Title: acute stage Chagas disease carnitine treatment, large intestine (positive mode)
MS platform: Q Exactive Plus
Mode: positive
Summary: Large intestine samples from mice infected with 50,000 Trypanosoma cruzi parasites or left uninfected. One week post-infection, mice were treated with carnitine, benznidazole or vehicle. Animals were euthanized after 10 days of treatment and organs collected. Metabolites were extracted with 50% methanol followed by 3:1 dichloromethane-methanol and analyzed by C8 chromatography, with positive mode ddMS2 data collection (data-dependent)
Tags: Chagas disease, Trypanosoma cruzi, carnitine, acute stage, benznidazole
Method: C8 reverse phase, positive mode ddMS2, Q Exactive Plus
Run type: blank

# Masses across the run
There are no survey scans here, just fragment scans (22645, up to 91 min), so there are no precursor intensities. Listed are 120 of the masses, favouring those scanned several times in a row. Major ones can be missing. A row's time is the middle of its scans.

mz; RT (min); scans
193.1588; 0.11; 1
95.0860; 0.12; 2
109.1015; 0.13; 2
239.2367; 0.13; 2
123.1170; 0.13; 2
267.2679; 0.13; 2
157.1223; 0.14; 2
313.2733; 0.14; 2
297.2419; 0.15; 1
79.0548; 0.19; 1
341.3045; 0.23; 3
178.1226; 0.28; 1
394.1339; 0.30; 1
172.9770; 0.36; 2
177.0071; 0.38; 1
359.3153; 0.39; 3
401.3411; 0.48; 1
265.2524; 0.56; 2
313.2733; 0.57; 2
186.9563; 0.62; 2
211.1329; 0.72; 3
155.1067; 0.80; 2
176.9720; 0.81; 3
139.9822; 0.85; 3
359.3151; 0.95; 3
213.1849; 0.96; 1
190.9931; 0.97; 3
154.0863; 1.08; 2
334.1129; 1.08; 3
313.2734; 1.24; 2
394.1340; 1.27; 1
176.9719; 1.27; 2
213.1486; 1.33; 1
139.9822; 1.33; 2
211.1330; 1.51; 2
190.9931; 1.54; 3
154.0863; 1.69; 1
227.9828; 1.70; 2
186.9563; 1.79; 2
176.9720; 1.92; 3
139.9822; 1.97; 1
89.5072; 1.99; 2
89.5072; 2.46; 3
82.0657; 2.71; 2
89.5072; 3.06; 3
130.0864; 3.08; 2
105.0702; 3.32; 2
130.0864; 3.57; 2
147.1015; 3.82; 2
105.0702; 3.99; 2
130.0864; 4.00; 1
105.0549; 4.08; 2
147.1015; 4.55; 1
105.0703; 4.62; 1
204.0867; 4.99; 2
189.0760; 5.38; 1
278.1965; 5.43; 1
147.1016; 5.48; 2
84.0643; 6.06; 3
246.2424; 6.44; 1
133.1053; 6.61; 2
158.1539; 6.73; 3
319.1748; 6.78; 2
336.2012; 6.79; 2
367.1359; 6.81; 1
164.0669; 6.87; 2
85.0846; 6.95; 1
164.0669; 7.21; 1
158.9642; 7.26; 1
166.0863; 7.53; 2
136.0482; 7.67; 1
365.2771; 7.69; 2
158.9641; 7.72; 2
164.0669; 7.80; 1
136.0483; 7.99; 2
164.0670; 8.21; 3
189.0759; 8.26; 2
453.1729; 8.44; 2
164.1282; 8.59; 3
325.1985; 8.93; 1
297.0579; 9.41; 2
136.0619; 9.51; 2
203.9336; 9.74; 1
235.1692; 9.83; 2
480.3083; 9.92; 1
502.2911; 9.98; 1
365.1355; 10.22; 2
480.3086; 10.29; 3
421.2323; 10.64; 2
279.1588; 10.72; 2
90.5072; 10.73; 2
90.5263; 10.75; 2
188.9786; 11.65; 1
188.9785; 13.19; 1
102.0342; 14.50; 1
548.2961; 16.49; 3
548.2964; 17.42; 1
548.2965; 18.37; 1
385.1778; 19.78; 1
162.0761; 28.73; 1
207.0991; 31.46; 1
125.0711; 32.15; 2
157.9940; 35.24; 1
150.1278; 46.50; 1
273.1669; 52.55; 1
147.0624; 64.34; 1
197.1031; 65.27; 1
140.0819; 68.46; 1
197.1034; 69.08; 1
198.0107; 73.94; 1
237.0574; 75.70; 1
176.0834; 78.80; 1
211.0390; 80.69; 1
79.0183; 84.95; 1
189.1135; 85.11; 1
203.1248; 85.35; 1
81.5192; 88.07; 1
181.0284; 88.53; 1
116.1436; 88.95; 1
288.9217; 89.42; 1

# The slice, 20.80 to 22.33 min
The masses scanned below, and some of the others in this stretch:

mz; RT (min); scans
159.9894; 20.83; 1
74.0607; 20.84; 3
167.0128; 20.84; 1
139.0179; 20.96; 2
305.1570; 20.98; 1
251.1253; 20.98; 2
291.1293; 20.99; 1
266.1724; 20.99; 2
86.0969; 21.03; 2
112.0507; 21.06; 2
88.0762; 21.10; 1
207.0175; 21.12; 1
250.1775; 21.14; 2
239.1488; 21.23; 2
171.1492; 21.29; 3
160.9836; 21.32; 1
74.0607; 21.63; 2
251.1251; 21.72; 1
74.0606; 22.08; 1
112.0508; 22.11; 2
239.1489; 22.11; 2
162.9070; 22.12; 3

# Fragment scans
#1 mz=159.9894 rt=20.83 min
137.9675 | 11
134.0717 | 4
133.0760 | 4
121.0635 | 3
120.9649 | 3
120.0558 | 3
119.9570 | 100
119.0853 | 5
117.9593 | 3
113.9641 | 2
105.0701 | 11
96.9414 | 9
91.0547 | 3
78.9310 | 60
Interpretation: Reads as inorganic or metal-containing ion. (p = 0.80)

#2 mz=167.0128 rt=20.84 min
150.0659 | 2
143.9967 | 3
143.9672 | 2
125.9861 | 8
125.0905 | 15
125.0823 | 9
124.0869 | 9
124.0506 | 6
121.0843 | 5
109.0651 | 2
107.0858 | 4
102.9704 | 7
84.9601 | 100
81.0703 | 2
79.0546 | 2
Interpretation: Reads as inorganic or metal-containing ion. (p = 0.80)

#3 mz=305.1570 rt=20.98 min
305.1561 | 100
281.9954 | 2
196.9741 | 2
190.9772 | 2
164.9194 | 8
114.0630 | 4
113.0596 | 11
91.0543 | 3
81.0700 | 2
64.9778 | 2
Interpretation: Fragments with one fitting formula: 113.0596 C6H9O2+, 91.0543 C7H7+, 81.0700 C6H9+. Often a marker: 91.0543 (benzyl or tropylium); isomers are possible. Formula: undetermined. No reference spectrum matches.

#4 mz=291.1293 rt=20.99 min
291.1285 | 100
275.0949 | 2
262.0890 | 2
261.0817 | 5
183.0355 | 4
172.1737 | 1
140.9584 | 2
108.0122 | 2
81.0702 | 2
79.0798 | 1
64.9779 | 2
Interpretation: Best ion formula, uncertain: C20H20P+. This spectrum alone may not be enough to confirm it.

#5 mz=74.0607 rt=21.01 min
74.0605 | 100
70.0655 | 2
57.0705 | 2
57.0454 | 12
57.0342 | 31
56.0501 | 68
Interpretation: Best ion formula, uncertain: C3H8NO+. (p = 0.83).
Peak formulas, by exact mass: 56.0501 C3H6N+ (H2O lost); 57.0342 C3H5O+ (NH3 lost); 74.0605 C3H8NO+ precursor
Candidates for C3H7NO [M+H]+, with the chance of each: 2-aminoprop-2-en-1-ol, C=C(N)CO (0.09); N-Methylacetamide, CNC(C)=O (0.08); Propanamide, CCC(N)=O (0.07); Aminoacetone, CC(=O)CN (0.06); 3-aminoprop-2-en-1-ol, NC=CCO (0.06); something else (0.64)

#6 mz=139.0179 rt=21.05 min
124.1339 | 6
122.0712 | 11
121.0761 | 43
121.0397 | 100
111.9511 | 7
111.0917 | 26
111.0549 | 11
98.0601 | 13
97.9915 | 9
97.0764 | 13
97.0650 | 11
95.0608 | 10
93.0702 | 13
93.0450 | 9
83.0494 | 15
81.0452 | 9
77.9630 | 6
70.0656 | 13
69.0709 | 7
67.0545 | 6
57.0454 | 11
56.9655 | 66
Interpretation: Formula: undetermined. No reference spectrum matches.

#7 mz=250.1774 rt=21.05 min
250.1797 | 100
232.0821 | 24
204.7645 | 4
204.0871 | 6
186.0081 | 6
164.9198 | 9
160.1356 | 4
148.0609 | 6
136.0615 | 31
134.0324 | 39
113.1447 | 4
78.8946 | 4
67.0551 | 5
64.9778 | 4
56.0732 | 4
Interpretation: Fragments with one fitting formula: 148.0609 C5H10NO4+, 136.0615 C5H6N5+. Often a marker: 136.0615 (protonated adenine); isomers are possible. Formula: undetermined. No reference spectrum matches.

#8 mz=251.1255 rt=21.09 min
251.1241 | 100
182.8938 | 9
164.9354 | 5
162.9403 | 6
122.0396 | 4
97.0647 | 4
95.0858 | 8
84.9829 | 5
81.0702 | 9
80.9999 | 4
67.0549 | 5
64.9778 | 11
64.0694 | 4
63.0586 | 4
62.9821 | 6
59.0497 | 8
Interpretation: Ion formula C12H20NaO4+; adduct and structure open. A better scan would help confirm this.

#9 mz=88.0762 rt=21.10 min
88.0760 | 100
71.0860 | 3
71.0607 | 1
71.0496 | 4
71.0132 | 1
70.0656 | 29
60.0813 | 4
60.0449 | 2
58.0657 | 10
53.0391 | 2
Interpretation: Likely formula C4H9NO ([M+H]+, ion C4H10NO+). (p = 0.82).
Peak formulas, by exact mass: 53.0391 C4H5+ (H2O + NH3 lost); 58.0657 C3H8N+ (CH2O lost); 60.0449 C2H6NO+ (C2H4 lost); 60.0813 C3H10N+ (CO lost); 70.0656 C4H8N+ (H2O lost); 71.0496 C4H7O+ (NH3 lost); 88.0760 C4H10NO+ precursor
Candidates for C4H9NO [M+H]+, with the chance of each: 2-methylazetidin-2-ol, CC1(O)CCN1 (0.07); 3-aminobut-3-en-2-ol, C=C(N)C(C)O (0.05); 1-imino-2-methylpropan-2-ol, CC(C)(O)C=N (0.03); something else (0.85)

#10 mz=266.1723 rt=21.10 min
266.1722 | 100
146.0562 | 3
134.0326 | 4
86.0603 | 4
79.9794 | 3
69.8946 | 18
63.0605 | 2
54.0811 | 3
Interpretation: Ion formula C13H25NNaO3+; adduct and structure open. Another ion of the same compound would help confirm this.

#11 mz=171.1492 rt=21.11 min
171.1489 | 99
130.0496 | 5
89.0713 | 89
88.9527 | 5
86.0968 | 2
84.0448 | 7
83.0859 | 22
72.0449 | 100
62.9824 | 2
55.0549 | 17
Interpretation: [M+H]+ of C9H18N2O; best candidate, uncertain: 3-Cyclohexyl-1,1-dimethylurea, CN(C)C(=O)NC1CCCCC1. (p = 0.55).
Peak formulas, by exact mass: 55.0549 C4H7+ (C5H12N2O lost); 72.0449 C3H6NO+ (C6H13N lost); 83.0859 C6H11+ (C3H8N2O lost); 84.0448 C4H6NO+ (C5H13N lost); 89.0713 C3H9N2O+ (C6H10 lost); 171.1489 C9H19N2O+ precursor
Candidates for C9H18N2O [M+H]+, with the chance of each: 3-Cyclohexyl-1,1-dimethylurea, CN(C)C(=O)NC1CCCCC1 (0.55); something else (0.45)

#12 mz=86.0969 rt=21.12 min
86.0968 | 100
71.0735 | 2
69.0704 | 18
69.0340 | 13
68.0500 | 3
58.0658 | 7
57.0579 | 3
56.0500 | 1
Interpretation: Precursor loses NH3 to 69.0704, C2H4 to 58.0658. Formula: undetermined. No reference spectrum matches.

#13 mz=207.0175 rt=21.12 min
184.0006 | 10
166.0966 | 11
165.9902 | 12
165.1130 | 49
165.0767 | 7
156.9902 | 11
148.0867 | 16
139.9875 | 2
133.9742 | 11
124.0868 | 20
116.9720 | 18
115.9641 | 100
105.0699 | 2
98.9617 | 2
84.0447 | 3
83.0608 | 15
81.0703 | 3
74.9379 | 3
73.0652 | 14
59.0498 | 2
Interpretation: Fragments with one fitting formula: 83.0608 C4H7N2+. Formula: undetermined. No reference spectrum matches.

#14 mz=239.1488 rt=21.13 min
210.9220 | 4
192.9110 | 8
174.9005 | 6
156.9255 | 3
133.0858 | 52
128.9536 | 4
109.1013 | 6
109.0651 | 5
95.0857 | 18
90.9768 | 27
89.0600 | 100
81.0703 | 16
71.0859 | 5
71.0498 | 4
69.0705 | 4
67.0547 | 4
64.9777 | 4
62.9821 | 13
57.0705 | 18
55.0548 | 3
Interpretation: [M+H]+ of C10H22O6; probably pentaethylene glycol, OCCOCCOCCOCCOCCO or a near isomer. (p = 0.80). Likely class: Organooxygen compounds.
Peak formulas, by exact mass: 57.0705 C4H9+ (C6H14O6 lost); 67.0547 C5H7+; 69.0705 C5H9+; 71.0859 C5H11+ (C5H12O6 lost); 81.0703 C6H9+; 89.0600 C4H9O2+ (C6H14O4 lost); 95.0857 C7H11+; 109.0651 C7H9O+; 109.1013 C8H13+; 133.0858 C6H13O3+ (C4H10O3 lost)
Candidates for C10H22O6 [M+H]+, with the chance of each: pentaethylene glycol, OCCOCCOCCOCCOCCO (0.43); something else (0.57)

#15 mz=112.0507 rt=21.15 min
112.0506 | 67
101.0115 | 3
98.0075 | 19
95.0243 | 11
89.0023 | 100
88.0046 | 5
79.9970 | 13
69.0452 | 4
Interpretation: Best ion formula, uncertain: C4H6N3O+. Some main peaks are unassigned, so the spectrum may be mixed.

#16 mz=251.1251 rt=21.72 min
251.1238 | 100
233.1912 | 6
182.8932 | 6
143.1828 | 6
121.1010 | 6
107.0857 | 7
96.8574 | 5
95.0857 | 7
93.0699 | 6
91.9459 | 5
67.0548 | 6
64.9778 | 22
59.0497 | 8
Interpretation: Fragments with one fitting formula: 121.1010 C9H13+, 107.0857 C8H11+, 95.0857 C7H11+, 93.0699 C7H9+. Formula: undetermined. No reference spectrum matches.

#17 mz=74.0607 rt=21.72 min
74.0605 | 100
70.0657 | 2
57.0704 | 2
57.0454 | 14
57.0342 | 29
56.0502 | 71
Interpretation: Best ion formula, uncertain: C3H8NO+. (p = 0.89).
Peak formulas, by exact mass: 56.0502 C3H6N+ (H2O lost); 57.0342 C3H5O+ (NH3 lost); 74.0605 C3H8NO+ precursor
Candidates for C3H7NO [M+H]+, with the chance of each: 2-aminoprop-2-en-1-ol, C=C(N)CO (0.15); N-Methylacetamide, CNC(C)=O (0.11); Propanamide, CCC(N)=O (0.09); 3-aminoprop-2-en-1-ol, NC=CCO (0.08); Aminoacetone, CC(=O)CN (0.07); something else (0.50)

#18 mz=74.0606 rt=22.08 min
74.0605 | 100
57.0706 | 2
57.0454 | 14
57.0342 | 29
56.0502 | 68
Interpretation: Best ion formula, uncertain: C3H8NO+. (p = 0.89).
Peak formulas, by exact mass: 56.0502 C3H6N+ (H2O lost); 57.0342 C3H5O+ (NH3 lost); 74.0605 C3H8NO+ precursor
Candidates for C3H7NO [M+H]+, with the chance of each: 2-aminoprop-2-en-1-ol, C=C(N)CO (0.15); N-Methylacetamide, CNC(C)=O (0.11); Propanamide, CCC(N)=O (0.09); 3-aminoprop-2-en-1-ol, NC=CCO (0.08); Aminoacetone, CC(=O)CN (0.07); something else (0.50)

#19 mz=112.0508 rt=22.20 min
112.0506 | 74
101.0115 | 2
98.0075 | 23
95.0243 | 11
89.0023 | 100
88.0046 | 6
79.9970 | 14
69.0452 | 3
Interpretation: Best ion formula, uncertain: C4H6N3O+. Some main peaks are unassigned, so the spectrum may be mixed.

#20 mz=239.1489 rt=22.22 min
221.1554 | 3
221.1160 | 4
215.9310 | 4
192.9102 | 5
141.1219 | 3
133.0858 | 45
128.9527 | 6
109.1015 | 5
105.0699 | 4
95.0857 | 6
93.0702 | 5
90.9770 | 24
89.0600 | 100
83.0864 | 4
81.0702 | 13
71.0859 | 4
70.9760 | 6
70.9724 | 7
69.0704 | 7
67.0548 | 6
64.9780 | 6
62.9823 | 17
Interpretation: Best ion formula, uncertain: C10H23O6+. (p = 0.62).
Peak formulas, by exact mass: 67.0548 C5H7+; 69.0704 C5H9+; 81.0702 C6H9+; 89.0600 C4H9O2+ (C6H14O4 lost); 93.0702 C7H9+; 95.0857 C7H11+; 105.0699 C8H9+; 109.1015 C8H13+; 133.0858 C6H13O3+ (C4H10O3 lost)
Candidates for C10H22O6 [M+H]+, with the chance of each: pentaethylene glycol, OCCOCCOCCOCCOCCO (0.32); something else (0.68)

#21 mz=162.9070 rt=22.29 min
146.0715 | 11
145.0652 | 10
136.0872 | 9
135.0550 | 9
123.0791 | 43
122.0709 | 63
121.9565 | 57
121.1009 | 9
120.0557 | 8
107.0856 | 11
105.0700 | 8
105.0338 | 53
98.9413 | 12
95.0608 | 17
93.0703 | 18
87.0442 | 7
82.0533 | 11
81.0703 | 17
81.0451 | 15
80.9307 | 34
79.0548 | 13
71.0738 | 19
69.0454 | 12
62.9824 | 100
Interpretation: Formula: undetermined. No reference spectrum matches.

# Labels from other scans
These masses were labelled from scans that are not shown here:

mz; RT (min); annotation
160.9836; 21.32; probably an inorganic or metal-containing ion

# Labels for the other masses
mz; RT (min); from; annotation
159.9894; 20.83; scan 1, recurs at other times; probably an inorganic or metal-containing ion (perhaps background, or a peak's tail)
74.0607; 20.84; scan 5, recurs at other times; tentatively C3H8NO+ (perhaps background, or a peak's tail)
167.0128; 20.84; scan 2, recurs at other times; probably an inorganic or metal-containing ion (perhaps background, or a peak's tail)
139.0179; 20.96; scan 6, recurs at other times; unassigned (perhaps background, or a peak's tail)
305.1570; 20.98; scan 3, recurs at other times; unassigned (perhaps background, or a peak's tail)
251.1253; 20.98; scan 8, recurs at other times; probably C12H20NaO4+ (perhaps background, or a peak's tail)
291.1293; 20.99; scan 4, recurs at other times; tentatively C20H20P+ (perhaps background, or a peak's tail)
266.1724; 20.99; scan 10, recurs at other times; probably C13H25NNaO3+ (perhaps background, or a peak's tail)
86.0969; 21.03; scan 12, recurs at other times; unassigned (perhaps background, or a peak's tail)
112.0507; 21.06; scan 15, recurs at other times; tentatively C4H6N3O+ (the spectrum may be mixed) (perhaps background, or a peak's tail)
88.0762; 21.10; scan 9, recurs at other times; probably C4H9NO [M+H]+ (perhaps background, or a peak's tail)
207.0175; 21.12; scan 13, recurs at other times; unassigned (perhaps background, or a peak's tail)
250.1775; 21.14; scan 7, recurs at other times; unassigned (perhaps background, or a peak's tail)
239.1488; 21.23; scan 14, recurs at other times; likely pentaethylene glycol or an isomer, C10H22O6 [M+H]+, usually a lab contaminant (perhaps background, or a peak's tail)
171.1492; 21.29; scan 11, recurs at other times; tentatively 3-Cyclohexyl-1,1-dimethylurea, C9H18N2O [M+H]+ (perhaps background, or a peak's tail)
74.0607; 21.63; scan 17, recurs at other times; tentatively C3H8NO+ (perhaps background, or a peak's tail)
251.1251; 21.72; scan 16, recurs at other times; unassigned (perhaps background, or a peak's tail)
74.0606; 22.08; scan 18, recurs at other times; tentatively C3H8NO+ (perhaps background, or a peak's tail)
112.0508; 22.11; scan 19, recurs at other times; tentatively C4H6N3O+ (the spectrum may be mixed) (perhaps background, or a peak's tail)
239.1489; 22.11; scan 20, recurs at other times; tentatively C10H23O6+ (perhaps background, or a peak's tail)
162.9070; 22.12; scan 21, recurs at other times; unassigned (perhaps background, or a peak's tail)